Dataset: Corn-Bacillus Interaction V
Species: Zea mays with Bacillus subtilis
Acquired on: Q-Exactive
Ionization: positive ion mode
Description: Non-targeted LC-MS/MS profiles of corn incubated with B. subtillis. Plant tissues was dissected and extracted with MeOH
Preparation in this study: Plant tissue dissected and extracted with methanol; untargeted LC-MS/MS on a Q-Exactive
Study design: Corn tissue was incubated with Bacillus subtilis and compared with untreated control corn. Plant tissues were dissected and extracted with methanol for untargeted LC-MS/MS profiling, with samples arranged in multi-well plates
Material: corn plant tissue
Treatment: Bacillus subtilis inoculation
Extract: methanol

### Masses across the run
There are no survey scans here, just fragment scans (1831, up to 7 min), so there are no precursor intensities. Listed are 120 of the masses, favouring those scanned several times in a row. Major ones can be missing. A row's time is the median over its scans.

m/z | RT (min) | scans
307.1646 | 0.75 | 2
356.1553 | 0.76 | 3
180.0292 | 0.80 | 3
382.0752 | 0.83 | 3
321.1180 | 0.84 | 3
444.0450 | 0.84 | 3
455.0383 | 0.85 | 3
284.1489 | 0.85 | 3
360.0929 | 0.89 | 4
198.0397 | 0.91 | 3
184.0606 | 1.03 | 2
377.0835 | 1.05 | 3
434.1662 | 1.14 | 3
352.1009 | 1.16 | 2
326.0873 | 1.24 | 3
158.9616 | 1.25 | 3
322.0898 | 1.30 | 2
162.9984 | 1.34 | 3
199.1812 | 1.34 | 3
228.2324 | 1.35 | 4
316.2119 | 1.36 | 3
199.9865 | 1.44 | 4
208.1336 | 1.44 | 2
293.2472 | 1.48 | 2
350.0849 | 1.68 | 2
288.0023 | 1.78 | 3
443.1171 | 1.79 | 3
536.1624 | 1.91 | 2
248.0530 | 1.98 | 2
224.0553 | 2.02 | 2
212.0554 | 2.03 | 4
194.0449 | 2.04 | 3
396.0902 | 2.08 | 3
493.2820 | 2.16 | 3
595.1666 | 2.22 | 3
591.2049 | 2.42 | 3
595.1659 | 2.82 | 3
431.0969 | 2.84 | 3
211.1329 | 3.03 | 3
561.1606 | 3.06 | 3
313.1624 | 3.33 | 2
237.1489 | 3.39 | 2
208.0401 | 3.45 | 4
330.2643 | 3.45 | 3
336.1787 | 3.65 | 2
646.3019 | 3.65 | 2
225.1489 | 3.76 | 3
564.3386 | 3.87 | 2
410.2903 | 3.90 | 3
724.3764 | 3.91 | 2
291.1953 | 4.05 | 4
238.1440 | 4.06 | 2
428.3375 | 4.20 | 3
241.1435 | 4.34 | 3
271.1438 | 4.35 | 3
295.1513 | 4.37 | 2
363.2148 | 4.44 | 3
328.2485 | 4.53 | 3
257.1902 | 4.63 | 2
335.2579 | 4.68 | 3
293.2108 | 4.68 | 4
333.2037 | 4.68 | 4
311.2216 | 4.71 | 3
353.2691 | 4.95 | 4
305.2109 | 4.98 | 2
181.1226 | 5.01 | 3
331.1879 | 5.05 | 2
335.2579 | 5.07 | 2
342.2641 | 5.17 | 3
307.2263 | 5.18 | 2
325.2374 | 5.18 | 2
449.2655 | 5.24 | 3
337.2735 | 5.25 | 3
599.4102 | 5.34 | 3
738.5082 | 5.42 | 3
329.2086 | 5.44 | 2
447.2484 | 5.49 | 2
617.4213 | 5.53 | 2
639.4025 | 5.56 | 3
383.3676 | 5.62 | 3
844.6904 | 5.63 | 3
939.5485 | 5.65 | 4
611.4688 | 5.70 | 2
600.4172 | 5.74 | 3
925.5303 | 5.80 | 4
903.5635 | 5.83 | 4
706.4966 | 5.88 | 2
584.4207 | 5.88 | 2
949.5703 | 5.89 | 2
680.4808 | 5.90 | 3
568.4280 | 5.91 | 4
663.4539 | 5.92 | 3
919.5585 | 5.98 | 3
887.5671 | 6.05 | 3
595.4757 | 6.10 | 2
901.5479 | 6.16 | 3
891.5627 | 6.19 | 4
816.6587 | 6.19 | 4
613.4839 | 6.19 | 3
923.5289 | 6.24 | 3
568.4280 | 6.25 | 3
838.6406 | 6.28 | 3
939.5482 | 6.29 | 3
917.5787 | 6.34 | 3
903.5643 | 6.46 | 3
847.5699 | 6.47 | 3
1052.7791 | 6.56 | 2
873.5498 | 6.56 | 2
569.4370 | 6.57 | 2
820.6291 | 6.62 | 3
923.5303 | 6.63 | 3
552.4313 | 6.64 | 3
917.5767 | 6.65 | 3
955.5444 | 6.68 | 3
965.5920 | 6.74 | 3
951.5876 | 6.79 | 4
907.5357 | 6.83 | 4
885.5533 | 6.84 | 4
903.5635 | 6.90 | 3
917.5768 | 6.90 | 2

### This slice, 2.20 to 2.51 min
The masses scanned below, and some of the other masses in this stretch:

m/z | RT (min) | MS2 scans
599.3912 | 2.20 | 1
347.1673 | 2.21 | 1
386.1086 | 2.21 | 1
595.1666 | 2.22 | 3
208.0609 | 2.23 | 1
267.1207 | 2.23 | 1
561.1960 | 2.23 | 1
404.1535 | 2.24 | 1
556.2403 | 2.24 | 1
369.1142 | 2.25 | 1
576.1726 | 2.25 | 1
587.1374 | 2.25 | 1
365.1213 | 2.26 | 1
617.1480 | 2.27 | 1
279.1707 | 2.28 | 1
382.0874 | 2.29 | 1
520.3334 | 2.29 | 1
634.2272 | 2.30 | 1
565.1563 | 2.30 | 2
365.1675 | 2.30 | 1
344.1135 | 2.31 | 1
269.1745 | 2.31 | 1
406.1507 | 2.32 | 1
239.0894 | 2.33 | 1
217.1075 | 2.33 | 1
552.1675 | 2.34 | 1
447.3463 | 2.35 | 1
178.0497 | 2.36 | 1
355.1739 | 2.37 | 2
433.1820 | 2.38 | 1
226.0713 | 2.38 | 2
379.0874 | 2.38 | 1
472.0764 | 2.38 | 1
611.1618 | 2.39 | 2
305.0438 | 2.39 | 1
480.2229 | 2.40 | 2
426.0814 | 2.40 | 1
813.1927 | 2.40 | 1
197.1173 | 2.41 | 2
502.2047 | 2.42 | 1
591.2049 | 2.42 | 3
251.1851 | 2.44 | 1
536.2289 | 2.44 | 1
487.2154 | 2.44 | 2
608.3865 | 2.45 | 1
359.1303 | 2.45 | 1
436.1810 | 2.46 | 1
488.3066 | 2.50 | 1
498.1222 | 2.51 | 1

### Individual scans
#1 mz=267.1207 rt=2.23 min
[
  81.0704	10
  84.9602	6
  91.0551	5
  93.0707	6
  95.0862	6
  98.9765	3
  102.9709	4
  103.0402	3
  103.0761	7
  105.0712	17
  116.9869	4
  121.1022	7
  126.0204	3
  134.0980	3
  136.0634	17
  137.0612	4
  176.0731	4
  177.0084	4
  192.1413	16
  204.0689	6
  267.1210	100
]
Fragments with one fitting formula: 103.0761 C5H11O2+, 95.0862 C7H11+, 81.0704 C6H9+. No formula scored well. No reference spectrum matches.

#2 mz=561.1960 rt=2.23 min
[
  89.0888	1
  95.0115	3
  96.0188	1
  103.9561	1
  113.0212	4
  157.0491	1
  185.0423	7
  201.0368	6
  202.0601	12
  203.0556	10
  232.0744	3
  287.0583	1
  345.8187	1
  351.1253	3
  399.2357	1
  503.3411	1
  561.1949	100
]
Tentatively COc1cc(C(OC2OC(CO)C(O)C(O)C2O)C(CO)Oc2ccc(C=CCO)cc2OC)ccc1O or a related isomer (C26H34O12, [M+Na]+). Likely class: Organooxygen compounds.
Peak assignments:
  113.0212 = C3H6NaO3+
  157.0491 = C7H9O4+
  185.0423 = C6H10NaO5+
  201.0368 = C6H10NaO6+
  202.0601 = C10H11NaO3+•
  203.0556 = C8H11O6+
  351.1253 = C12H24NaO10+
  561.1949 = precursor
Structure candidates for C26H34O12 [M+Na]+, most likely first:
  COc1cc(C(OC2OC(CO)C(O)C(O)C2O)C(CO)Oc2ccc(C=CCO)cc2OC)ccc1O 23%
  COc1ccc(C(OC2OC(CO)C(O)C(O)C2O)C(CO)Oc2ccc(C=CCO)cc2OC)cc1O 10%
  Citrusin A, COc1cc(C=CCO)ccc1OC(CO)C(O)c1ccc(OC2OC(CO)C(O)C(O)C2O)c(OC)c1 6%
  COc1cc(C(O)C(COC2OC(CO)C(O)C(O)C2O)Oc2ccc(C=CCO)cc2OC)ccc1O 5%
  other 56%

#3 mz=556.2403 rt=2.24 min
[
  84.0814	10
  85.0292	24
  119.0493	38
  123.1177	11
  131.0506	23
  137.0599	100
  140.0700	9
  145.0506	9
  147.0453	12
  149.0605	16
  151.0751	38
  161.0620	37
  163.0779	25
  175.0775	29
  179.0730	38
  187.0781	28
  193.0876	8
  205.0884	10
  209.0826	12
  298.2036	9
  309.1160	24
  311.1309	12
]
Elutes with scan 2, and together they fit one molecule, C26H34O12, as [M+Na]+ there and [M+NH4]+ here. The ion is then C26H38NO12+.
Peak assignments:
  85.0292 = C4H5O2+
  119.0493 = C8H7O+
  123.1177 = C9H15+
  137.0599 = C8H9O2+
  145.0506 = C6H9O4+
  149.0605 = C9H9O2+
  151.0751 = C9H11O2+
  179.0730 = C13H9N+•

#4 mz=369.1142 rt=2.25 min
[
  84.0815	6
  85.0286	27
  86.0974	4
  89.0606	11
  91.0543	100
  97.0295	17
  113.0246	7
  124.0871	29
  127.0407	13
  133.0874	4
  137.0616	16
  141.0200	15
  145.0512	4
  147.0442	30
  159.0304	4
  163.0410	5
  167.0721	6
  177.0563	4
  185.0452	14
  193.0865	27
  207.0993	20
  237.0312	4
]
Fragments with one fitting formula: 124.0871 C6H10N3+, 91.0543 C7H7+, 85.0286 C4H5O2+, 84.0815 C5H10N+. Commonly read as 91.0543 (benzyl or tropylium), though other structures fit. No formula scored well. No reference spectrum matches.

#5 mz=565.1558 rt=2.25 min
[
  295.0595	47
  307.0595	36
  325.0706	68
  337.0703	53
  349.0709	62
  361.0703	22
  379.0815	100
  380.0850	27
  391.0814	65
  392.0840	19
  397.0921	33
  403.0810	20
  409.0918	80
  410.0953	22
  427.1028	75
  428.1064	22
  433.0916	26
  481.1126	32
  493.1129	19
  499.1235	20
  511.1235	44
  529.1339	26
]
Composition C26H29O14+; not identified further. Likely class: Flavonoids.
Peak assignments:
  295.0595 = C17H11O5+
  307.0595 = C18H11O5+
  325.0706 = C18H13O6+
  337.0703 = C19H13O6+
  397.0921 = C21H17O8+
  403.0810 = C23H15O7+
  427.1028 = C22H19O9+
  433.0916 = C24H17O8+
  481.1126 = C25H21O10+
  493.1129 = C26H21O10+
  499.1235 = C25H23O11+
  511.1235 = C26H23O11+ (loss of 3 H2O)
  529.1339 = C26H25O12+ (loss of 2 H2O)

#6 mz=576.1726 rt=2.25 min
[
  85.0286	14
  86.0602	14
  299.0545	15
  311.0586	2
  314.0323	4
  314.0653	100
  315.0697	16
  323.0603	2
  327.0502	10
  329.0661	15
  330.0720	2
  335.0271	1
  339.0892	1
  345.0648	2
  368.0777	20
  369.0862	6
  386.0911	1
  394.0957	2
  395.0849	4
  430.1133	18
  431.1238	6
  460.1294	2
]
Best ion formula, uncertain: C27H30NO13+. This scan alone may not settle the call.
Peak assignments:
  85.0286 = C4H5O2+
  86.0602 = C4H8NO+
  299.0545 = C16H11O6+
  314.0653 = C16H12NO6+
  327.0502 = C17H11O7+
  329.0661 = C17H13O7+
  368.0777 = C19H14NO7+
  430.1133 = C21H20NO9+

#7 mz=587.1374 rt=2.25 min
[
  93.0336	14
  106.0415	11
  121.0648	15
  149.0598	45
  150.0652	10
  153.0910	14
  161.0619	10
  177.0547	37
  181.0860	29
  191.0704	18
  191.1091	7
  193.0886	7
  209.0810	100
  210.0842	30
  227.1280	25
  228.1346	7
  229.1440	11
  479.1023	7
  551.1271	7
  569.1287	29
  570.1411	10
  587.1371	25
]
Ion C26H28NaO14+, likely [M+Na]+ of C26H28O14; structure open.
Peak assignments:
  93.0336 = C6H5O+
  106.0415 = C7H6O+•
  121.0648 = C8H9O+
  149.0598 = C9H9O2+
  153.0910 = C9H13O2+
  177.0547 = C10H9O3+
  181.0860 = C10H13O3+
  191.0704 = C11H11O3+
  209.0810 = C11H13O4+
  227.1280 = C12H19O4+
  229.1440 = C12H21O4+
  569.1287 = C26H26NaO13+ (loss of H2O)
  587.1371 = precursor

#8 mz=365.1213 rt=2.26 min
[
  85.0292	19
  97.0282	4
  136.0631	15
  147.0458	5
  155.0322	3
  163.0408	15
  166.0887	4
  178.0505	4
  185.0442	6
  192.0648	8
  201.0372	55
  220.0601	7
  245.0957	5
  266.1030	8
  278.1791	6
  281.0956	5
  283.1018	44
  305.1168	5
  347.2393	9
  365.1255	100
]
Best ion formula, uncertain: C16H22NaO8+.

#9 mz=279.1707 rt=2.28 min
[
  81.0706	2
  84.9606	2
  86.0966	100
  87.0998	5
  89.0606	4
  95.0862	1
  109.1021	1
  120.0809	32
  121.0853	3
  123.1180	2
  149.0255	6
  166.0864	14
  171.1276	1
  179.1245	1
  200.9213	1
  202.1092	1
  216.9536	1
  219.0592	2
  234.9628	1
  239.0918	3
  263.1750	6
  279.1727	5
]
Tentatively H-Leu-Phe-OH, CC(C)CC(N)C(=O)NC(Cc1ccccc1)C(=O)O or a related isomer (C15H22N2O3, [M+H]+). Likely class: Carboxylic acids and derivatives.
Peak assignments:
  86.0966 = C5H12N+
  120.0809 = C8H10N+
  166.0864 = C9H12NO2+
  279.1727 = precursor

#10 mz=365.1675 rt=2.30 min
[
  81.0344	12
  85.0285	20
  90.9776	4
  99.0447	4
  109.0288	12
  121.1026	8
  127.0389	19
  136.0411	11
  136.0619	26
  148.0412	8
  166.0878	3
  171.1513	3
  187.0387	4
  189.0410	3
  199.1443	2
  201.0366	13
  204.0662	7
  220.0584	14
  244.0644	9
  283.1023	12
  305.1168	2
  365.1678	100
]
Fragments with one fitting formula: 136.0619 C5H6N5+, 127.0389 C6H7O3+, 109.0288 C6H5O2+, 99.0447 C5H7O2+, 85.0285 C4H5O2+. Commonly read as 136.0619 (protonated adenine), though other structures fit. No formula scored well. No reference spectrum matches.

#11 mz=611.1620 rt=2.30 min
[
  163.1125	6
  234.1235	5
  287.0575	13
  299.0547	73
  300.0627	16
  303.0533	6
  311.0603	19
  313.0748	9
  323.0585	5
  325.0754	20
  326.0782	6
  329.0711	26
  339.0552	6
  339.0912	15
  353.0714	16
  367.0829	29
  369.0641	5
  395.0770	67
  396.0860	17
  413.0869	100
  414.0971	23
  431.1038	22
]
Composition C27H31O16+; not identified further. Likely class: Flavonoids.
Peak assignments:
  163.1125 = C11H15O+
  299.0547 = C16H11O6+
  300.0627 = C16H12O6+•
  311.0603 = C10H15O11+
  325.0754 = C11H17O11+
  329.0711 = C10H17O12+
  339.0552 = C11H15O12+
  339.0912 = C12H19O11+
  353.0714 = C12H17O12+
  367.0829 = C20H15O7+
  396.0860 = C21H16O8+•
  413.0869 = C21H17O9+
  431.1038 = C14H23O15+

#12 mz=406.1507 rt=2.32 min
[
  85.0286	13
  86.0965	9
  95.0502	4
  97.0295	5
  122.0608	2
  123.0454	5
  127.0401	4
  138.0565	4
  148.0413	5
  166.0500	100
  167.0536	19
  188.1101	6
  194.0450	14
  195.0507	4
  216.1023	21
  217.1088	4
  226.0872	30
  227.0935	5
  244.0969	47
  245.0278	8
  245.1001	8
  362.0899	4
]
Best ion formula, uncertain: C20H24NO8+. This scan alone may not settle the call.
Peak assignments:
  85.0286 = C4H5O2+
  86.0965 = C5H12N+
  95.0502 = C6H7O+
  97.0295 = C5H5O2+
  166.0500 = C8H8NO3+
  194.0450 = C9H8NO4+
  216.1023 = C13H14NO2+
  226.0872 = C14H12NO2+
  244.0969 = C14H14NO3+

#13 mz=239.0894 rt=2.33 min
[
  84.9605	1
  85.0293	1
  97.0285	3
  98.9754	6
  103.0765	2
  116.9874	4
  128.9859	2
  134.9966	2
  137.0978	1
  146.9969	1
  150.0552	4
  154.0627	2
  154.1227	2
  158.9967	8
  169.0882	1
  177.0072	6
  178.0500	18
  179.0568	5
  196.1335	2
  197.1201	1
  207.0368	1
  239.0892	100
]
Composition C10H16NaO5+; not identified further. Another ion of the same compound would help confirm this.

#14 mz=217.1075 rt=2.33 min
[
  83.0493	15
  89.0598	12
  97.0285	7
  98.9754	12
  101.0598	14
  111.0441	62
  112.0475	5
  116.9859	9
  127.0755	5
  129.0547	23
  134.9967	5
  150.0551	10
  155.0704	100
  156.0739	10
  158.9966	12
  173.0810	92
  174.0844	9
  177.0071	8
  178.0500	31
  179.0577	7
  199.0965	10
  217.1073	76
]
[M+H]+ of C10H16O5; best candidate, uncertain: Lactone G (AA-DEG), O=C1CCCCC(=O)OCCOCCO1.
Peak assignments:
  83.0493 = C5H7O+
  89.0598 = C4H9O2+
  97.0285 = C5H5O2+
  101.0598 = C5H9O2+
  111.0441 = C6H7O2+
  127.0755 = C7H11O2+ (loss of C3H6O3)
  129.0547 = C6H9O3+ (loss of C4H8O2)
  155.0704 = C8H11O3+ (loss of C2H6O2)
  173.0810 = C8H13O4+ (loss of C2H4O)
  199.0965 = C10H15O4+ (loss of H2O)
  217.1073 = precursor
Structure candidates for C10H16O5 [M+H]+, most likely first:
  Lactone G (AA-DEG), O=C1CCCCC(=O)OCCOCCO1 61%
  other 39%

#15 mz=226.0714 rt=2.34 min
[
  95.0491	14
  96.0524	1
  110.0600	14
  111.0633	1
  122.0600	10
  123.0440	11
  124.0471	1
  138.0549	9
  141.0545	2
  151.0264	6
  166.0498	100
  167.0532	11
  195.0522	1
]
Level 3: C10H11NO5 | [M+H]+ | HDMBOA or isomer | COc1ccc2c(c1)OC(O)C(=O)N2OC. Belongs to Organoheterocyclic compounds / Benzoxazines.
Peak assignments:
  110.0600 = C6H8NO+
  122.0600 = C7H8NO+
  138.0549 = C7H8NO2+ (loss of C3H4O3)
  166.0498 = C8H8NO3+ (loss of C2H4O2)

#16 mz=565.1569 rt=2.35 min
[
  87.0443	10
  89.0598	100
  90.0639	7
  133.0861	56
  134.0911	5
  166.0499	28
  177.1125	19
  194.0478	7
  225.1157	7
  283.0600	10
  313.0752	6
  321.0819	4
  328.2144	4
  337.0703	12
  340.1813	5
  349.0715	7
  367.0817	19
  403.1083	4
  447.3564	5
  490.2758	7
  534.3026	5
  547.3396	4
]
Comes out with scan 7, and the two masses fit one molecule, C26H28O14, as [M+Na]+ there and [M+H]+ here. The ion is then C26H29O14+.
Peak assignments:
  87.0443 = C4H7O2+
  89.0598 = C4H9O2+
  133.0861 = C6H13O3+
  177.1125 = C8H17O4+
  283.0600 = C16H11O5+
  321.0819 = C12H17O10+
  337.0703 = C19H13O6+
  367.0817 = C20H15O7+

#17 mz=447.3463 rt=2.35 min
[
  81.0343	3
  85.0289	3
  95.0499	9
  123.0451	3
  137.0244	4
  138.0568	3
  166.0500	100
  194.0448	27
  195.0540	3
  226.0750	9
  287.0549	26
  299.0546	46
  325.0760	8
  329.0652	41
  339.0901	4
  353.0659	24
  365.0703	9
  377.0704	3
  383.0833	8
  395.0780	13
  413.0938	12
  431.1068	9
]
Best ion formula, uncertain: C28H47O4+. This scan alone may not settle the call. Some main peaks are unassigned, so the spectrum may be mixed.

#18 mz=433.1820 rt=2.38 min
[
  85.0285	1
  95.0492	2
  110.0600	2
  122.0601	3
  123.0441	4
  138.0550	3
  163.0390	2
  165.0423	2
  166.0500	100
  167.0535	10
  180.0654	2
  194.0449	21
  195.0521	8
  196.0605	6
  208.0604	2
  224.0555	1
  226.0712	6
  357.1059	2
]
Ion C18H29N2O10+, likely [M+NH4]+ of C18H25NO10; structure open. This scan alone may not settle the call.
Peak assignments:
  166.0500 = C8H8NO3+
  194.0449 = C9H8NO4+
  196.0605 = C9H10NO4+
  226.0712 = C10H12NO5+

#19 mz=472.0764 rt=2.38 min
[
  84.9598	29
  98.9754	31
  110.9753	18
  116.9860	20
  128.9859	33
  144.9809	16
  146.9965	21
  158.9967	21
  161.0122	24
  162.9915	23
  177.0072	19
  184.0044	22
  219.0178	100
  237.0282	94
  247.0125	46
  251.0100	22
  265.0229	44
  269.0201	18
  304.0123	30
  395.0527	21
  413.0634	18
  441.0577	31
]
Reads as metal adduct ion.

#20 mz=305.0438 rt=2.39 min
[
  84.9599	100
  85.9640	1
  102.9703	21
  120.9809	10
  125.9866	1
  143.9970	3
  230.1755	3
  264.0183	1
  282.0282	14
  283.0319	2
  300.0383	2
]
Reads as inorganic or metal-containing ion.

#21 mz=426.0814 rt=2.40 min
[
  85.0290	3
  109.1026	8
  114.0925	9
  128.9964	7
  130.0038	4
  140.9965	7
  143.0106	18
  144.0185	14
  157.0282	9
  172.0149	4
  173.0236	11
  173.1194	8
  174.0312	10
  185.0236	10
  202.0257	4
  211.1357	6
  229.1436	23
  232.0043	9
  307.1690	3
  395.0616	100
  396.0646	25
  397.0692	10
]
No formula scored well. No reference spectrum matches.

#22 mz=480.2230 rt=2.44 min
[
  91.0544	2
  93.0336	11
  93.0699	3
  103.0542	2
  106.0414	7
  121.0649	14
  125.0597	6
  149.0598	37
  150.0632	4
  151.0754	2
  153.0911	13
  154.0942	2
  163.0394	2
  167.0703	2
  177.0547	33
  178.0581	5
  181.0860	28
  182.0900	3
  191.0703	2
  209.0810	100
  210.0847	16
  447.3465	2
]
Ion C24H34NO9+, likely [M+NH4]+ of C24H30O9; structure open.
Peak assignments:
  93.0336 = C6H5O+
  121.0649 = C8H9O+
  125.0597 = C7H9O2+
  149.0598 = C9H9O2+
  153.0911 = C9H13O2+
  177.0547 = C10H9O3+
  181.0860 = C10H13O3+
  209.0810 = C11H13O4+

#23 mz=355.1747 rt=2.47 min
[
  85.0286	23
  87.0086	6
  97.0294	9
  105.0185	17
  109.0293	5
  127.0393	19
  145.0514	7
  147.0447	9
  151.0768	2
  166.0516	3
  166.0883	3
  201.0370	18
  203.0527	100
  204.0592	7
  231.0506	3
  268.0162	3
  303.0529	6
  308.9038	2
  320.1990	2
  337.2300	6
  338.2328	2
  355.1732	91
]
Ion C16H28NaO7+, likely [M+Na]+ of C16H28O7; structure open.
Peak assignments:
  85.0286 = C4H5O2+
  87.0086 = C3H3O3+
  97.0294 = C5H5O2+
  105.0185 = C3H5O4+
  109.0293 = C6H5O2+
  127.0393 = C6H7O3+
  147.0447 = C9H7O2+
  201.0370 = C6H10NaO6+
  203.0527 = C6H12NaO6+
  355.1732 = precursor

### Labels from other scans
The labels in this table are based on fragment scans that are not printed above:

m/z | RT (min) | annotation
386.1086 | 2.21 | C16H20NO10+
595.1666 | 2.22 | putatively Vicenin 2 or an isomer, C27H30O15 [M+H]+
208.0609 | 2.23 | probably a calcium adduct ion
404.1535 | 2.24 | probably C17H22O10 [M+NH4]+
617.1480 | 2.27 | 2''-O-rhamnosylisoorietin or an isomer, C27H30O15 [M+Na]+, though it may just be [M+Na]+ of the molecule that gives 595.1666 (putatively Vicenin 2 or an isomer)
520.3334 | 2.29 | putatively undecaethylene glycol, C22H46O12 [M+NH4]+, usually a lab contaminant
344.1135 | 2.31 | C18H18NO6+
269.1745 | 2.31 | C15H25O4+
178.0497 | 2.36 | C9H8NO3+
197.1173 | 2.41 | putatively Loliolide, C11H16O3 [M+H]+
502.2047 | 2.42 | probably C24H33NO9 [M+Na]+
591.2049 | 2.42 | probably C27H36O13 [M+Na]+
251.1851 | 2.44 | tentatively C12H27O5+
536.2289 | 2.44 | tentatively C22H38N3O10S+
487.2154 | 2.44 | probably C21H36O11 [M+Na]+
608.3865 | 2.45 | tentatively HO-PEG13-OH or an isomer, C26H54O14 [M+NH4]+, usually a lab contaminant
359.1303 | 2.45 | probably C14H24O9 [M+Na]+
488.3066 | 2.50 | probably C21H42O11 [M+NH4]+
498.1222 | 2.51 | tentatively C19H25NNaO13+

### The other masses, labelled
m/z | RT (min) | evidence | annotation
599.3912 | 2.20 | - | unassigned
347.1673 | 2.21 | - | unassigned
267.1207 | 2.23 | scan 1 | unassigned
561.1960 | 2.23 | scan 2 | tentatively COc1cc(C(OC2OC(CO)C(O)C(O)C2O)C(CO)Oc2ccc(C=CCO)cc2OC)ccc1O or an isomer, C26H34O12 [M+Na]+
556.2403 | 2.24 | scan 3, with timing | probably [M+NH4]+ of the molecule that gives 561.1960 (C26H34O12)
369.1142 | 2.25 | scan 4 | unassigned
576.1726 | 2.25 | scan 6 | tentatively C27H30NO13+
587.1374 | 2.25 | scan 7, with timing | probably [M+Na]+ of the molecule that gives 565.1563 (C26H28O14)
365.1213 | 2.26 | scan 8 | tentatively C16H22NaO8+
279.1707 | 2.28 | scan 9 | tentatively H-Leu-Phe-OH or an isomer, C15H22N2O3 [M+H]+
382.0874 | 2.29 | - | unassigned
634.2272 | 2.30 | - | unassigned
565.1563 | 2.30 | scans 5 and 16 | probably C26H28O14 [M+H]+
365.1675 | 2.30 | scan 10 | unassigned
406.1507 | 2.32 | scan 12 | tentatively C20H24NO8+
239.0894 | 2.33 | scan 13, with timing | probably [M+Na]+ of the molecule that gives 217.1075 (tentatively Lactone G (AA-DEG)), usually a lab contaminant
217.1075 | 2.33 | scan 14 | tentatively Lactone G (AA-DEG), C10H16O5 [M+H]+, usually a lab contaminant
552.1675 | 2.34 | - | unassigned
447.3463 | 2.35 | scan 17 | tentatively C28H47O4+ (the spectrum may be mixed)
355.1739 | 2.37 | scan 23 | probably C16H28O7 [M+Na]+
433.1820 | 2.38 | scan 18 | probably C18H25NO10 [M+NH4]+
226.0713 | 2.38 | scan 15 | tentatively HDMBOA or an isomer, C10H11NO5 [M+H]+
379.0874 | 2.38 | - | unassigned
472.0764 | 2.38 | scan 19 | probably a metal adduct ion
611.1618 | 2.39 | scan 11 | C27H31O16+
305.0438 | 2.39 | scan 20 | probably an inorganic or metal-containing ion
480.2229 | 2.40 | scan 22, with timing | probably [M+H]+ of the molecule that gives 502.2047 (C24H33NO9)
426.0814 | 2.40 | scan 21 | unassigned
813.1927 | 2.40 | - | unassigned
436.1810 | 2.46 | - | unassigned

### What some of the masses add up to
- At 2.23 min, 2 masses probably come from one molecule, tentatively COc1cc(C(OC2OC(CO)C(O)C(O)C2O)C(CO)Oc2ccc(C=CCO)cc2OC)ccc1O or an isomer (C26H34O12): 561.1960 [M+Na]+ and 556.2403 [M+NH4]+.
- At 2.30 min, 2 masses probably come from one molecule, C26H28O14: 565.1563 [M+H]+ and 587.1374 [M+Na]+.
- At 2.33 min, 2 masses probably come from one molecule, tentatively Lactone G (AA-DEG) (C10H16O5), usually a lab contaminant: 217.1075 [M+H]+ and 239.0894 [M+Na]+.
- At 2.42 min, 2 masses probably come from one molecule, C24H33NO9: 502.2047 [M+Na]+ and 480.2229 [M+H]+.